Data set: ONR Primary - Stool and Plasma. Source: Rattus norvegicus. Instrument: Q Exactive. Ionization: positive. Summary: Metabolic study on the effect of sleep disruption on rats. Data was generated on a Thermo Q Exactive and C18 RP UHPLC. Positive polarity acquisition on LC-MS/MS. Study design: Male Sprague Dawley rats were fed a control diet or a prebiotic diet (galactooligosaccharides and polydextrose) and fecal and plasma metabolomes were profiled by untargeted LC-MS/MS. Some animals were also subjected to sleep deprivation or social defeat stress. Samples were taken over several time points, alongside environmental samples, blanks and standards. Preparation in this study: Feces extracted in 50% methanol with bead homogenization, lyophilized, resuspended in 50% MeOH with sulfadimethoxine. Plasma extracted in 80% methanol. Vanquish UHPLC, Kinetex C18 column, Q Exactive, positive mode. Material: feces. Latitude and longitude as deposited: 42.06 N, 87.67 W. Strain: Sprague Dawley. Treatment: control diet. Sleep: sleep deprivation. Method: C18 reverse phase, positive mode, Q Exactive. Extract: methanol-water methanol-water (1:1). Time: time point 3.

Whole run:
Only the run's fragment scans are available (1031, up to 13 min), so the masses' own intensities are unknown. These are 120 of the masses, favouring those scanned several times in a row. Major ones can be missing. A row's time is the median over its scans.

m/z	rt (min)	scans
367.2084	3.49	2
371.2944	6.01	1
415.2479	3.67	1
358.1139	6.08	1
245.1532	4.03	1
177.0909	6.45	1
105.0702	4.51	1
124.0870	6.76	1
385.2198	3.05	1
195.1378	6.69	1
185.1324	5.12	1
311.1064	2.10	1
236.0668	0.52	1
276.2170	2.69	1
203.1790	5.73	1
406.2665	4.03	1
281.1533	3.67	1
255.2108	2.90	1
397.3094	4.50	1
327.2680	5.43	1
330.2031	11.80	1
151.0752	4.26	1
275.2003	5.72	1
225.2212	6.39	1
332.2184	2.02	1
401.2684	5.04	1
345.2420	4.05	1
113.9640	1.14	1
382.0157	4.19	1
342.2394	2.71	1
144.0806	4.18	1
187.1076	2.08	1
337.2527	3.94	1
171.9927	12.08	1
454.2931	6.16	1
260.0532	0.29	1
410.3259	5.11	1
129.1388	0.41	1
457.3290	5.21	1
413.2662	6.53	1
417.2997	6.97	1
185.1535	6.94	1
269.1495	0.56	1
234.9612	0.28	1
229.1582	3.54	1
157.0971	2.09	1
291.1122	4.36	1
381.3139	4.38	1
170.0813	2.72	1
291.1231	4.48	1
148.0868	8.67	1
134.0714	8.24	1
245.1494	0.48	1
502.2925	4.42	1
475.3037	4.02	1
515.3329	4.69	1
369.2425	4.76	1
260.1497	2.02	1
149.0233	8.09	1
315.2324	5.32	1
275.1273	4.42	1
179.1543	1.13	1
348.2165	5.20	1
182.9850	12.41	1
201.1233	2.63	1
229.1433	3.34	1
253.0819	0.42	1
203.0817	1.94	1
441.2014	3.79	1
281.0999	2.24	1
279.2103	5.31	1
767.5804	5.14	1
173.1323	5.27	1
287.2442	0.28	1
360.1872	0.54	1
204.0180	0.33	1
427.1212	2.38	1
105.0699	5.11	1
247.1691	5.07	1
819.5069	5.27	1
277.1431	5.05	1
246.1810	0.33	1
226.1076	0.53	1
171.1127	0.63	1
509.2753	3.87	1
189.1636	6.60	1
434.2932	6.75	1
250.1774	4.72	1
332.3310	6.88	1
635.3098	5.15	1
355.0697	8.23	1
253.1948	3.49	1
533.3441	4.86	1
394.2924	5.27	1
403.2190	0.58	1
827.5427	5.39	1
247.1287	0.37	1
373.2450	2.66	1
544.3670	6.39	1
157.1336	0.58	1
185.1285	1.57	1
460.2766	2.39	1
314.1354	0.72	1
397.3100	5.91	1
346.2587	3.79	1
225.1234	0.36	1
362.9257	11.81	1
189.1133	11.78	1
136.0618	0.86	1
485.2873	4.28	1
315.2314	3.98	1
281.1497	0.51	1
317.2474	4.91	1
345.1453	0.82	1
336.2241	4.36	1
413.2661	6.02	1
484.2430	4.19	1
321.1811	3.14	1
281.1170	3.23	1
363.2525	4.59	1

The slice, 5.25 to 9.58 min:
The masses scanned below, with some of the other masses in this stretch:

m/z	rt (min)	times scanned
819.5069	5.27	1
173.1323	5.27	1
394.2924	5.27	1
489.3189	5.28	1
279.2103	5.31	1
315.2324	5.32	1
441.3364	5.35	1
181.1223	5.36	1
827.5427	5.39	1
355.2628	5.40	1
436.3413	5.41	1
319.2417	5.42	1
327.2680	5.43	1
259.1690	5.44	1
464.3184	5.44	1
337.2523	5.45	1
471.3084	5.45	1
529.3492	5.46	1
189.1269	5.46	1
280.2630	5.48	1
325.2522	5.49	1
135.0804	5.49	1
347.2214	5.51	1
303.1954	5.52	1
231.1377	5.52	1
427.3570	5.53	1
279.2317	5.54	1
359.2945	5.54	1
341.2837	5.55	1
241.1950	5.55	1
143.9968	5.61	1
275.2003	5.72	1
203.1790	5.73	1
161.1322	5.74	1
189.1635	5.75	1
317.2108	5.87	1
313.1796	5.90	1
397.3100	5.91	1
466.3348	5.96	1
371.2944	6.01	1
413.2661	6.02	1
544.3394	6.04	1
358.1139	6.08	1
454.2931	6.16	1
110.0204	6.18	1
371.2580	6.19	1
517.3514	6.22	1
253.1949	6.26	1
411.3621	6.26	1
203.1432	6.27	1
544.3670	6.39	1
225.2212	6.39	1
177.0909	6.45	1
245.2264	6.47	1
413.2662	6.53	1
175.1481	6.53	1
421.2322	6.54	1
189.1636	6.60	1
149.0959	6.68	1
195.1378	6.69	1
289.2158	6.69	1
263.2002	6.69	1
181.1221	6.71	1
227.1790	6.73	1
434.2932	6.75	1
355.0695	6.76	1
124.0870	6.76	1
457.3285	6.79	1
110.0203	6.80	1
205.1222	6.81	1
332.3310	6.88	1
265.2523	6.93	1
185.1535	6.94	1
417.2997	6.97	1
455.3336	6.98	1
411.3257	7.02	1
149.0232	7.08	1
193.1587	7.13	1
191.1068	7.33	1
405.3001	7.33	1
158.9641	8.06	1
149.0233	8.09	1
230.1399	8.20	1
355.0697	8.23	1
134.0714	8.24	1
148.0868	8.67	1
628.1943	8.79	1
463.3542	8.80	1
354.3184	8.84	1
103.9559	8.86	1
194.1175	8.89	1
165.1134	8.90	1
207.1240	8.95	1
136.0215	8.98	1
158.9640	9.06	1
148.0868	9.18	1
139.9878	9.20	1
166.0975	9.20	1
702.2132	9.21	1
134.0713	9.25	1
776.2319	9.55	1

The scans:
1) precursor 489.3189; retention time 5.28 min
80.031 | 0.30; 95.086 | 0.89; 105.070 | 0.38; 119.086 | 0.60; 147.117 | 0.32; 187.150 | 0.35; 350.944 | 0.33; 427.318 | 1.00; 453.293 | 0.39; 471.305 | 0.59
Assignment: Low-mass fragments fit 147.117 C11H15+, 119.086 C9H11+, 105.070 C8H9+, 95.086 C7H11+. Candidate ion formulas, none certain: C27H46NaO6+ 0.14.

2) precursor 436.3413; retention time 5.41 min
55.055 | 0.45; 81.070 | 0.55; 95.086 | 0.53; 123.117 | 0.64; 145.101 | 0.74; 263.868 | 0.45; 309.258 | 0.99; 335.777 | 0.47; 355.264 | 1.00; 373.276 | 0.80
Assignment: Ion formula C26H46NO4+; adduct and structure open. Class: Steroids and steroid derivatives.
Peak formulas, by exact mass:
- 355.264: C24H35O2+
- 309.258: C23H33+
- 145.101: C11H13+
- 123.117: C9H15+
- 95.086: C7H11+
- 81.070: C6H9+
- 55.055: C4H7+

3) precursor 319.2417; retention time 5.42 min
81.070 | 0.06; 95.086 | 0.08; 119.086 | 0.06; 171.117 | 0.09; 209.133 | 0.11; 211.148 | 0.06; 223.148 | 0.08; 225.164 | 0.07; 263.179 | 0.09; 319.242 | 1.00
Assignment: Ion formula C24H31+; adduct and structure open.
Peak formulas, by exact mass:
- 319.242: precursor
- 263.179: C20H23+
- 225.164: C17H21+
- 223.148: C17H19+
- 211.148: C16H19+
- 209.133: C16H17+
- 171.117: C13H15+
- 119.086: C9H11+
- 95.086: C7H11+
- 81.070: C6H9+

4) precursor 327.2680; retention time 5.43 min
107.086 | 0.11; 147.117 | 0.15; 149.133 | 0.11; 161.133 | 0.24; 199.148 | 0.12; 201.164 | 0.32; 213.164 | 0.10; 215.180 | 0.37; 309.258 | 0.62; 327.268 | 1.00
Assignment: Ion formula C23H35O+; adduct and structure open. Class: Steroids and steroid derivatives.
Possible structures for C23H34O [M+H]+ (probability):
- C=C1C=CCC23CCC4C(CCC5CC(O)CCC54C)C2CCC13: 0.07
- C#CC(C)C1CCC2C3CC=C4CC(O)CCC4(C)C3CCC12C: 0.06
- CC1CC(O)CC2CCC3=C4CCC5CCCCC5C4=CCC3C12: 0.03
- something else: 0.84
Peak formulas, by exact mass:
- 327.268: precursor
- 309.258: C23H33+
- 215.180: C16H23+
- 213.164: C16H21+
- 201.164: C15H21+
- 199.148: C15H19+
- 161.133: C12H17+
- 149.133: C11H17+
- 147.117: C11H15+
- 107.086: C8H11+

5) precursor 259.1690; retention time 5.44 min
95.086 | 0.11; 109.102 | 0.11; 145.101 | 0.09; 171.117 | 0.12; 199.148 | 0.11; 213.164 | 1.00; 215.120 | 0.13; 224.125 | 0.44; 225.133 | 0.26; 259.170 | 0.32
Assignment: Ion formula C17H23O2+; adduct and structure open.
Peak formulas, by exact mass:
- 259.170: precursor
- 213.164: C16H21+
- 199.148: C15H19+
- 171.117: C13H15+
- 145.101: C11H13+
- 109.102: C8H13+
- 95.086: C7H11+

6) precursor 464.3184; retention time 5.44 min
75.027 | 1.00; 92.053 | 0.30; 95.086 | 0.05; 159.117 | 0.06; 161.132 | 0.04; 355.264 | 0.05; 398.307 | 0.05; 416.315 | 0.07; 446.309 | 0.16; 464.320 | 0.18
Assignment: Likely formula C27H45NO3S ([M+H]+, ion C27H46NO3S+). Class: Steroids and steroid derivatives.
Possible structures for C27H45NO3S [M+H]+ (probability):
- CSCCNC(=O)CCC(C)C1CCC2C3C(=O)CC4CC(O)CCC4(C)C3CCC12C (in silico): 0.15
- something else: 0.85
Peak formulas, by exact mass:
- 464.320: precursor
- 446.309: C27H44NO2S+
- 416.315: C26H42NO3+
- 398.307: C26H40NO2+
- 355.264: C24H35O2+
- 161.132: C12H17+
- 159.117: C12H15+
- 95.086: C7H11+
- 92.053: C3H10NS+
- 75.027: C3H7S+

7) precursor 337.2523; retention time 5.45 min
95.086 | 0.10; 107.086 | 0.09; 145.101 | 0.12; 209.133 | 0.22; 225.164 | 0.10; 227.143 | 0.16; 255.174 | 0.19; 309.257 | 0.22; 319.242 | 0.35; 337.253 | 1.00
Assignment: Ion formula C24H33O+; adduct and structure open.
Peak formulas, by exact mass:
- 337.253: precursor
- 319.242: C24H31+
- 309.257: C23H33+
- 255.174: C18H23O+
- 227.143: C16H19O+
- 225.164: C17H21+
- 209.133: C16H17+
- 145.101: C11H13+
- 107.086: C8H11+
- 95.086: C7H11+

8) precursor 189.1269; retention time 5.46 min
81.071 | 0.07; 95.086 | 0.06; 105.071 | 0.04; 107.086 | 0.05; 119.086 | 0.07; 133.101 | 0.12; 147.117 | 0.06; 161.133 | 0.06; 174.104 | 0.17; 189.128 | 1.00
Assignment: Ion formula C13H17O+; adduct and structure open.
Peak formulas, by exact mass:
- 189.128: precursor
- 174.104: C12H14O+•
- 161.133: C12H17+
- 147.117: C11H15+
- 133.101: C10H13+
- 119.086: C9H11+
- 107.086: C8H11+
- 105.071: C8H9+
- 95.086: C7H11+
- 81.071: C6H9+

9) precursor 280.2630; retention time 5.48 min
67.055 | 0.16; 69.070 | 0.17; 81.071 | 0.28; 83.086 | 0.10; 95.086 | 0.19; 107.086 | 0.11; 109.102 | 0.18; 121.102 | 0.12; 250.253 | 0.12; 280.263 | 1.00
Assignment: Ion formula C18H34NO+; adduct and structure open.
Peak formulas, by exact mass:
- 280.263: precursor
- 250.253: C17H32N+
- 121.102: C9H13+
- 109.102: C8H13+
- 107.086: C8H11+
- 95.086: C7H11+
- 83.086: C6H11+
- 81.071: C6H9+
- 69.070: C5H9+
- 67.055: C5H7+

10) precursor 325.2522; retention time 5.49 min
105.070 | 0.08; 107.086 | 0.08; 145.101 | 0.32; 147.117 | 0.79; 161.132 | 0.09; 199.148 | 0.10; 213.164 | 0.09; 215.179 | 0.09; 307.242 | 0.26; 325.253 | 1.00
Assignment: Ion formula C23H33O+; adduct and structure open.
Peak formulas, by exact mass:
- 325.253: precursor
- 307.242: C23H31+
- 215.179: C16H23+
- 213.164: C16H21+
- 199.148: C15H19+
- 161.132: C12H17+
- 147.117: C11H15+
- 145.101: C11H13+
- 107.086: C8H11+
- 105.070: C8H9+

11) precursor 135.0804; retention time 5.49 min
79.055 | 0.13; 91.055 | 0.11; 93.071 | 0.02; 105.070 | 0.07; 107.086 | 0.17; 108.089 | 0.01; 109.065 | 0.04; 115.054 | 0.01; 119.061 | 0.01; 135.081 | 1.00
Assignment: Ion formula C9H11O+; adduct and structure open.
Peak formulas, by exact mass:
- 135.081: precursor
- 109.065: C7H9O+
- 107.086: C8H11+
- 105.070: C8H9+
- 93.071: C7H9+
- 91.055: C7H7+
- 79.055: C6H7+

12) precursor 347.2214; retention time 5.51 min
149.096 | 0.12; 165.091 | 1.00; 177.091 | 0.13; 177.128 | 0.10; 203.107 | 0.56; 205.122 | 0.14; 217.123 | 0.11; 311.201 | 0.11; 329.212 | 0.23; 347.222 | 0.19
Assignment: Likely formula C21H30O4 ([M+H]+, ion C21H31O4+).
Possible structures for C21H30O4 [M+H]+ (probability):
- Cc1c(C)c2c(c(C)c1O)C=CC(C)(CCCC(C)CCC(=O)O)O2 (in silico): 0.13
- something else: 0.87
Peak formulas, by exact mass:
- 347.222: precursor
- 329.212: C21H29O3+
- 311.201: C21H27O2+
- 217.123: C14H17O2+
- 205.122: C13H17O2+
- 203.107: C13H15O2+
- 177.128: C12H17O+
- 177.091: C11H13O2+
- 165.091: C10H13O2+
- 149.096: C10H13O+

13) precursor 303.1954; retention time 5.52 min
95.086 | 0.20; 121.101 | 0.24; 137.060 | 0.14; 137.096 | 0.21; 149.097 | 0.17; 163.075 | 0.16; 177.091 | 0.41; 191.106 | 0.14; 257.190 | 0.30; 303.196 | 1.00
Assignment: Likely formula C19H26O3 ([M+H]+, ion C19H27O3+). Class: Prenol lipids.
Possible structures for C19H26O3 [M+H]+ (probability):
- CC1(C(=O)O)CCCC2(C)C3=CCC4CC3(CCC12)CC4=O: 0.13
- CC12CCCC3(COC1=O)C1CCC4CC1(CCC23)CC4=O: 0.10
- CC12CCCC3(OC1=O)C2CCC12CC(=O)C(CCC13C)C2: 0.05
- something else: 0.72
Peak formulas, by exact mass:
- 303.196: precursor
- 257.190: C18H25O+
- 191.106: C12H15O2+
- 177.091: C11H13O2+
- 163.075: C10H11O2+
- 149.097: C10H13O+
- 137.096: C9H13O+
- 137.060: C8H9O2+
- 121.101: C9H13+
- 95.086: C7H11+

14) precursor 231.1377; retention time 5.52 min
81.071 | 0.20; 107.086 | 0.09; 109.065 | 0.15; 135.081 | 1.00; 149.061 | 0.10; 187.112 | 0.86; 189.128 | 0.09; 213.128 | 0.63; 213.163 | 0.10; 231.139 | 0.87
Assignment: Ion formula C15H19O2+; adduct and structure open.
Peak formulas, by exact mass:
- 231.139: precursor
- 213.128: C15H17O+
- 189.128: C13H17O+
- 187.112: C13H15O+
- 149.061: C9H9O2+
- 135.081: C9H11O+
- 109.065: C7H9O+
- 107.086: C8H11+
- 81.071: C6H9+

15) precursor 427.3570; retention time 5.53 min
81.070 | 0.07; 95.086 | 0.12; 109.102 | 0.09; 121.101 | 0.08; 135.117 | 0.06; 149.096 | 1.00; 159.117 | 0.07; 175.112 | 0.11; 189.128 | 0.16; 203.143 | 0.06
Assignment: Ion formula C29H47O2+; adduct and structure open. Class: Prenol lipids.
Peak formulas, by exact mass:
- 203.143: C14H19O+
- 189.128: C13H17O+
- 175.112: C12H15O+
- 159.117: C12H15+
- 149.096: C10H13O+
- 135.117: C10H15+
- 121.101: C9H13+
- 109.102: C8H13+
- 95.086: C7H11+
- 81.070: C6H9+

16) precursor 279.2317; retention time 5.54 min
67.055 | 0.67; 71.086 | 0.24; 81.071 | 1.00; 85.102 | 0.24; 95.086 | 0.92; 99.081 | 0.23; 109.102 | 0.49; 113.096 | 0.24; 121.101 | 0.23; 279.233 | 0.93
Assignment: Ion formula C18H31O2+; adduct and structure open. Class: Fatty Acyls.
Peak formulas, by exact mass:
- 279.233: precursor
- 121.101: C9H13+
- 113.096: C7H13O+
- 109.102: C8H13+
- 99.081: C6H11O+
- 95.086: C7H11+
- 85.102: C6H13+
- 81.071: C6H9+
- 71.086: C5H11+
- 67.055: C5H7+

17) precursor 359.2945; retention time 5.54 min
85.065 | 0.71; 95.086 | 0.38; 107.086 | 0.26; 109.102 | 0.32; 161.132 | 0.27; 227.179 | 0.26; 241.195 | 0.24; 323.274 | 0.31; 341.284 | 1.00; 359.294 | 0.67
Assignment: Ion formula C24H39O2+; adduct and structure open. Class: Steroids and steroid derivatives.
Possible structures (probability):
- CC(CCCO)C1CCC2=C3CCC4CC(O)CCC4(C)C3CC(O)C21C as [M+H-H2O]+: 0.17
- 5beta-Cholane-3alpha,7alpha,12alpha,24-tetrol, CC(CCCO)C1CCC2C3C(O)CC4CC(O)CCC4(C)C3CC(O)C12C as [M+H-2H2O]+: 0.07
- something else: 0.76
Peak formulas, by exact mass:
- 359.294: precursor
- 341.284: C24H37O+
- 323.274: C24H35+
- 241.195: C18H25+
- 227.179: C17H23+
- 161.132: C12H17+
- 109.102: C8H13+
- 107.086: C8H11+
- 95.086: C7H11+
- 85.065: C5H9O+

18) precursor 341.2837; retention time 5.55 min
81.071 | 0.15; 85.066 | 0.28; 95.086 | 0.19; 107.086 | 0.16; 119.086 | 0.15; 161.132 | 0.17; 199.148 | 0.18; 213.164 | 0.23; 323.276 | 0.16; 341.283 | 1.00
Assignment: Ion formula C24H37O+; adduct and structure open. Class: Steroids and steroid derivatives.
Peak formulas, by exact mass:
- 341.283: precursor
- 213.164: C16H21+
- 199.148: C15H19+
- 161.132: C12H17+
- 119.086: C9H11+
- 107.086: C8H11+
- 95.086: C7H11+
- 85.066: C5H9O+
- 81.071: C6H9+

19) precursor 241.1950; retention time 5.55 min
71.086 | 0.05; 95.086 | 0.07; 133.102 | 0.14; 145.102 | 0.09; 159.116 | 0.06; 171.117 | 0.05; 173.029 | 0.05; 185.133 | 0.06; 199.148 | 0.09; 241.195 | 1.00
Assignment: Ion formula C18H25+; adduct and structure open.
Possible structures (probability):
- heptacyclo[7.7.1.13,15.01,12.02,7.04,13.06,11]octadecane, C1C2C3CC4CC2C2C5CC6CC(C15)C3C2(C4)C6 as [M+H]+: 0.13
- CC1=CCC2C(C)(CCC3C(C)=CCCC32C)C1=O as [M+H-H2O]+: 0.08
- CC1CC=CC23CC=CC4CCCC(C=CC12)C43 as [M+H]+: 0.03
- something else: 0.76
Peak formulas, by exact mass:
- 241.195: precursor
- 199.148: C15H19+
- 185.133: C14H17+
- 171.117: C13H15+
- 159.116: C12H15+
- 145.102: C11H13+
- 133.102: C10H13+
- 95.086: C7H11+
- 71.086: C5H11+

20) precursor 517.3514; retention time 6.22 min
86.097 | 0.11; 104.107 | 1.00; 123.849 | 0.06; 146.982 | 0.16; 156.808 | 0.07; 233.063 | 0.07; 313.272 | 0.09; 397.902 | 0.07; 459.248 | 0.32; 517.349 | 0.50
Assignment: Low-mass fragments fit 104.107 C5H14NO+, 86.097 C5H12N+. Possible markers: 104.107 (choline).

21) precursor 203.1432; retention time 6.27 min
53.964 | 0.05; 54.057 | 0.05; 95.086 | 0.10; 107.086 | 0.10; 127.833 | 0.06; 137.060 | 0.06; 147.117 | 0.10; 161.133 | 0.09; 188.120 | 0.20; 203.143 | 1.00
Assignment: Best ion formula, uncertain: C14H19O+.
Possible structures for C14H18O [M+H]+ (probability):
- C=C1C2C3C4OC3(C)C1C4C21CCCC1: 0.17
- CC1(C)CCCC2=C(C=O)CC=CC=C21: 0.13
- 4,4,7,7-tetramethylcyclohepta[b]pyran, CC1(C)C=CC2=C(C=C1)C(C)(C)C=CO2: 0.05
- something else: 0.65
Peak formulas, by exact mass:
- 203.143: precursor
- 188.120: C13H16O+•
- 161.133: C12H17+
- 147.117: C11H15+
- 107.086: C8H11+
- 95.086: C7H11+

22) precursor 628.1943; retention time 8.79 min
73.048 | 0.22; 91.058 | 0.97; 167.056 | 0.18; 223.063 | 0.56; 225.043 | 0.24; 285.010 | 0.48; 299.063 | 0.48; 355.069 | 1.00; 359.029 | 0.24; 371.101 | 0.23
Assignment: Likely siloxane background ion.

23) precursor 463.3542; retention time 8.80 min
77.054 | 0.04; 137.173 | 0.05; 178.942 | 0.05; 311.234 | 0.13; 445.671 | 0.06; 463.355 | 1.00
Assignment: Best ion formula, uncertain: C30H48NaO2+.

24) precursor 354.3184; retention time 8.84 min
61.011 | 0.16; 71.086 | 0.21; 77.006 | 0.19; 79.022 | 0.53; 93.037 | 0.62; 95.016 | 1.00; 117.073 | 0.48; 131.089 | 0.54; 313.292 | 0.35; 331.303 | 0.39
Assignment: Unassigned.

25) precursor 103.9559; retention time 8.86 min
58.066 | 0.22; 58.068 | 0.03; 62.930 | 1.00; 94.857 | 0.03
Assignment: Likely inorganic or metal-containing ion. This scan alone may not settle the call.

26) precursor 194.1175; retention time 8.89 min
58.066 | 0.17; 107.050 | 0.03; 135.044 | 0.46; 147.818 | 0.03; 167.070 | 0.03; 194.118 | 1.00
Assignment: [M]+ of C11H16NO2; best candidate, uncertain: (4-carboxyphenyl)methyl-trimethylazanium, C[N+](C)(C)Cc1ccc(C(=O)O)cc1.
Possible structures for C11H16NO2 [M]+ (probability):
- (4-carboxyphenyl)methyl-trimethylazanium, C[N+](C)(C)Cc1ccc(C(=O)O)cc1: 0.58
- (3-carboxyphenyl)methyl-trimethylazanium, C[N+](C)(C)Cc1cccc(C(=O)O)c1: 0.06
- something else: 0.36
Peak formulas, by exact mass:
- 194.118: precursor
- 135.044: C8H7O2+
- 107.050: C7H7O+
- 58.066: C3H8N+

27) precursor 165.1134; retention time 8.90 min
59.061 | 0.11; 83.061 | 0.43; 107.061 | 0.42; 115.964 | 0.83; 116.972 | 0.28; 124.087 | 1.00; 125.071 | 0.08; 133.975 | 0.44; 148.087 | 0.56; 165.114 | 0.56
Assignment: Best ion formula, uncertain: C8H13N4+.
Peak formulas, by exact mass:
- 165.114: precursor
- 148.087: C8H10N3+
- 124.087: C6H10N3+
- 107.061: C6H7N2+
- 83.061: C4H7N2+
- 59.061: C2H7N2+

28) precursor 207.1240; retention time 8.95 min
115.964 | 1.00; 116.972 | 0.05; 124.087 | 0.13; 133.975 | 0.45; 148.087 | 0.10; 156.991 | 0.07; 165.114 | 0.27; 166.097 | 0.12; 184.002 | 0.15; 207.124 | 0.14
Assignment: Ion formula C10H15N4O+; adduct and structure open. This ion alone may not settle the call. Some main peaks are unassigned, so the spectrum may be mixed.

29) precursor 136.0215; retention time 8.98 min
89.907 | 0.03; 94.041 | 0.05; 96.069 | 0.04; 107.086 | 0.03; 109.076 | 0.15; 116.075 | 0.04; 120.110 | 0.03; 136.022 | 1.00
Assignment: Not annotated.

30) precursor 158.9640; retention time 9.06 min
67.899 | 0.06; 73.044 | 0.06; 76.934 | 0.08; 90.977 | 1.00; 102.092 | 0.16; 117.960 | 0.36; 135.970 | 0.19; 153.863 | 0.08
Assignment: Likely salt cluster ion.

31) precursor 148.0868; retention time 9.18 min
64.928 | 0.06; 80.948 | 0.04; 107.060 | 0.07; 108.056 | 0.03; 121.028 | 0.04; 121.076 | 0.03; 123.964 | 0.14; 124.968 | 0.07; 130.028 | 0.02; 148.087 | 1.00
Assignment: Best ion formula, uncertain: C8H10N3+.

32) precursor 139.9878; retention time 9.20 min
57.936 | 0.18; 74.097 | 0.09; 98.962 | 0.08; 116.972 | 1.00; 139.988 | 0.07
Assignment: Likely inorganic or metal-containing ion. This scan alone may not settle the call.

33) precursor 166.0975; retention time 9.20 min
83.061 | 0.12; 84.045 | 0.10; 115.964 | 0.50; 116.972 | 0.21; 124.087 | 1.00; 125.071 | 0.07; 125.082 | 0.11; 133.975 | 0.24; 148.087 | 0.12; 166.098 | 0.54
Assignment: Likely formula C8H11N3O ([M+H]+, ion C8H12N3O+). This scan alone may not settle the call.
Peak formulas, by exact mass:
- 166.098: precursor
- 148.087: C8H10N3+
- 125.071: C6H9N2O+
- 124.087: C6H10N3+
- 84.045: C4H6NO+
- 83.061: C4H7N2+

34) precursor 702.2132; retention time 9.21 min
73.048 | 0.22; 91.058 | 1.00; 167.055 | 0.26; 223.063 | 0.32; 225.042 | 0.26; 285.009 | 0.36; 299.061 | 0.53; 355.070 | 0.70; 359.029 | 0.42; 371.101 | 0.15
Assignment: Likely siloxane background ion.

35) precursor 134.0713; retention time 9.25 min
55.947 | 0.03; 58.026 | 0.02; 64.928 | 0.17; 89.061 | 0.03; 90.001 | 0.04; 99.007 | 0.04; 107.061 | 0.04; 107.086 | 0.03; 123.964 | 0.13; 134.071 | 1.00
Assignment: Ion formula C7H8N3+; adduct and structure open.

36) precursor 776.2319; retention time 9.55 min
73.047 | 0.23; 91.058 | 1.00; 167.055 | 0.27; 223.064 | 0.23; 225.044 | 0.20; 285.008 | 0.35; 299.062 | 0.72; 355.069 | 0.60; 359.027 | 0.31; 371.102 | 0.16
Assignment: Likely siloxane background ion.

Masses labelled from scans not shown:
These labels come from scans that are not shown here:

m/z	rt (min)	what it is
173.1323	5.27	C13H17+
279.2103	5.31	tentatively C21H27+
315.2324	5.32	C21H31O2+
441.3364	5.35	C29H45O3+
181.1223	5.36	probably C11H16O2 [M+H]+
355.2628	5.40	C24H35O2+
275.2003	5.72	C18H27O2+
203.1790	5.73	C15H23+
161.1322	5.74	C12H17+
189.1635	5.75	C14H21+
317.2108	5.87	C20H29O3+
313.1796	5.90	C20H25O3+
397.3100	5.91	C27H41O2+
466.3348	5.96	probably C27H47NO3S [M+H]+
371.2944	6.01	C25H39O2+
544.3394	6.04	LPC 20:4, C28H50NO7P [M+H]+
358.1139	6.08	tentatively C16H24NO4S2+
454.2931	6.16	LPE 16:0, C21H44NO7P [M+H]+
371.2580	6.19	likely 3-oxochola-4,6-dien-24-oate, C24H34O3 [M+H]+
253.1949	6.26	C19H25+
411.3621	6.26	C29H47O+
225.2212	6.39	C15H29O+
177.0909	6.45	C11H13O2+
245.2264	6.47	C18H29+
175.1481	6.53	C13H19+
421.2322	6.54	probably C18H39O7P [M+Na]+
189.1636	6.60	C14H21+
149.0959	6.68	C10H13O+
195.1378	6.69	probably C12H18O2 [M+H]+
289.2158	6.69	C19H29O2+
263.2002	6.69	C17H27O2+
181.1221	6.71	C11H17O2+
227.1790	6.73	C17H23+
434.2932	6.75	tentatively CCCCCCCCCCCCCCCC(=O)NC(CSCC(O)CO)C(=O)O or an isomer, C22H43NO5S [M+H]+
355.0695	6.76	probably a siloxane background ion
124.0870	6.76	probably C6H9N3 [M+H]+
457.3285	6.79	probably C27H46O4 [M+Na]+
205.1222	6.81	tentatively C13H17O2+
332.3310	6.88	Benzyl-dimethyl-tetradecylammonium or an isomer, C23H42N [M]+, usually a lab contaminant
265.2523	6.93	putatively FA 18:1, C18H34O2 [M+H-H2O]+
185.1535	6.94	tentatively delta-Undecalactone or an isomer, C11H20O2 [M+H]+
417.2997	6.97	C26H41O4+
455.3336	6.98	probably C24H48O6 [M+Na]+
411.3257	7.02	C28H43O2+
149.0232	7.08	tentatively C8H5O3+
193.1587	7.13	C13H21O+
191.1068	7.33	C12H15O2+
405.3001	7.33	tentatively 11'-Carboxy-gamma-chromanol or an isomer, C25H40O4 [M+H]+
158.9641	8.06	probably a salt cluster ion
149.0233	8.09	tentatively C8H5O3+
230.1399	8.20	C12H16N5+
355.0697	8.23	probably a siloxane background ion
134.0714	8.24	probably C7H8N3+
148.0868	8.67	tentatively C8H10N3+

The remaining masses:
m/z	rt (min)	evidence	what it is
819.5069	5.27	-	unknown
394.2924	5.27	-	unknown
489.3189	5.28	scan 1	unknown
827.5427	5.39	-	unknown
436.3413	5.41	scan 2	C26H46NO4+
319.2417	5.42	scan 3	C24H31+
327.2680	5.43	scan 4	C23H35O+
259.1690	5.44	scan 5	C17H23O2+
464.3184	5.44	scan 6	probably C27H45NO3S [M+H]+
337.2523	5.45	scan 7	C24H33O+
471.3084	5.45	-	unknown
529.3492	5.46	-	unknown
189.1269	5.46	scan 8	C13H17O+
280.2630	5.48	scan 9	C18H34NO+
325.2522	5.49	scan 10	C23H33O+
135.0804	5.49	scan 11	C9H11O+
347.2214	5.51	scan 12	probably C21H30O4 [M+H]+
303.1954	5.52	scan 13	probably C19H26O3 [M+H]+
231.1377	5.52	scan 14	C15H19O2+
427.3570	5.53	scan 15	C29H47O2+
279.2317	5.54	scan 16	C18H31O2+
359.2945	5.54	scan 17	C24H39O2+
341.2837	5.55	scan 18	C24H37O+
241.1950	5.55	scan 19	C18H25+
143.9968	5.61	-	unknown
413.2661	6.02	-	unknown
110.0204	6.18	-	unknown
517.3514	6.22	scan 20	unknown
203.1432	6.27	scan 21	tentatively C14H19O+
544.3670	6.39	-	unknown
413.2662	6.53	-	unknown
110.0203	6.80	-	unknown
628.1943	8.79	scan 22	probably a siloxane background ion
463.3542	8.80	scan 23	tentatively C30H48NaO2+
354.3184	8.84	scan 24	unknown
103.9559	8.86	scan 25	probably an inorganic or metal-containing ion
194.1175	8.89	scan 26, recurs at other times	tentatively (4-carboxyphenyl)methyl-trimethylazanium, C11H16NO2 [M]+, usually a lab contaminant (perhaps background, or a peak's tail)
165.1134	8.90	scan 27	tentatively C8H13N4+
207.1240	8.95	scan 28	probably C10H15N4O+ (the spectrum may be mixed)
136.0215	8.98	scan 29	unknown
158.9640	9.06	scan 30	probably a salt cluster ion
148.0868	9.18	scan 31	tentatively C8H10N3+
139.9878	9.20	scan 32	probably an inorganic or metal-containing ion
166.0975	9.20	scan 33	probably C8H11N3O [M+H]+
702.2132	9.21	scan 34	probably a siloxane background ion
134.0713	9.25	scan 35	probably C7H8N3+
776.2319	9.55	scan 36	probably a siloxane background ion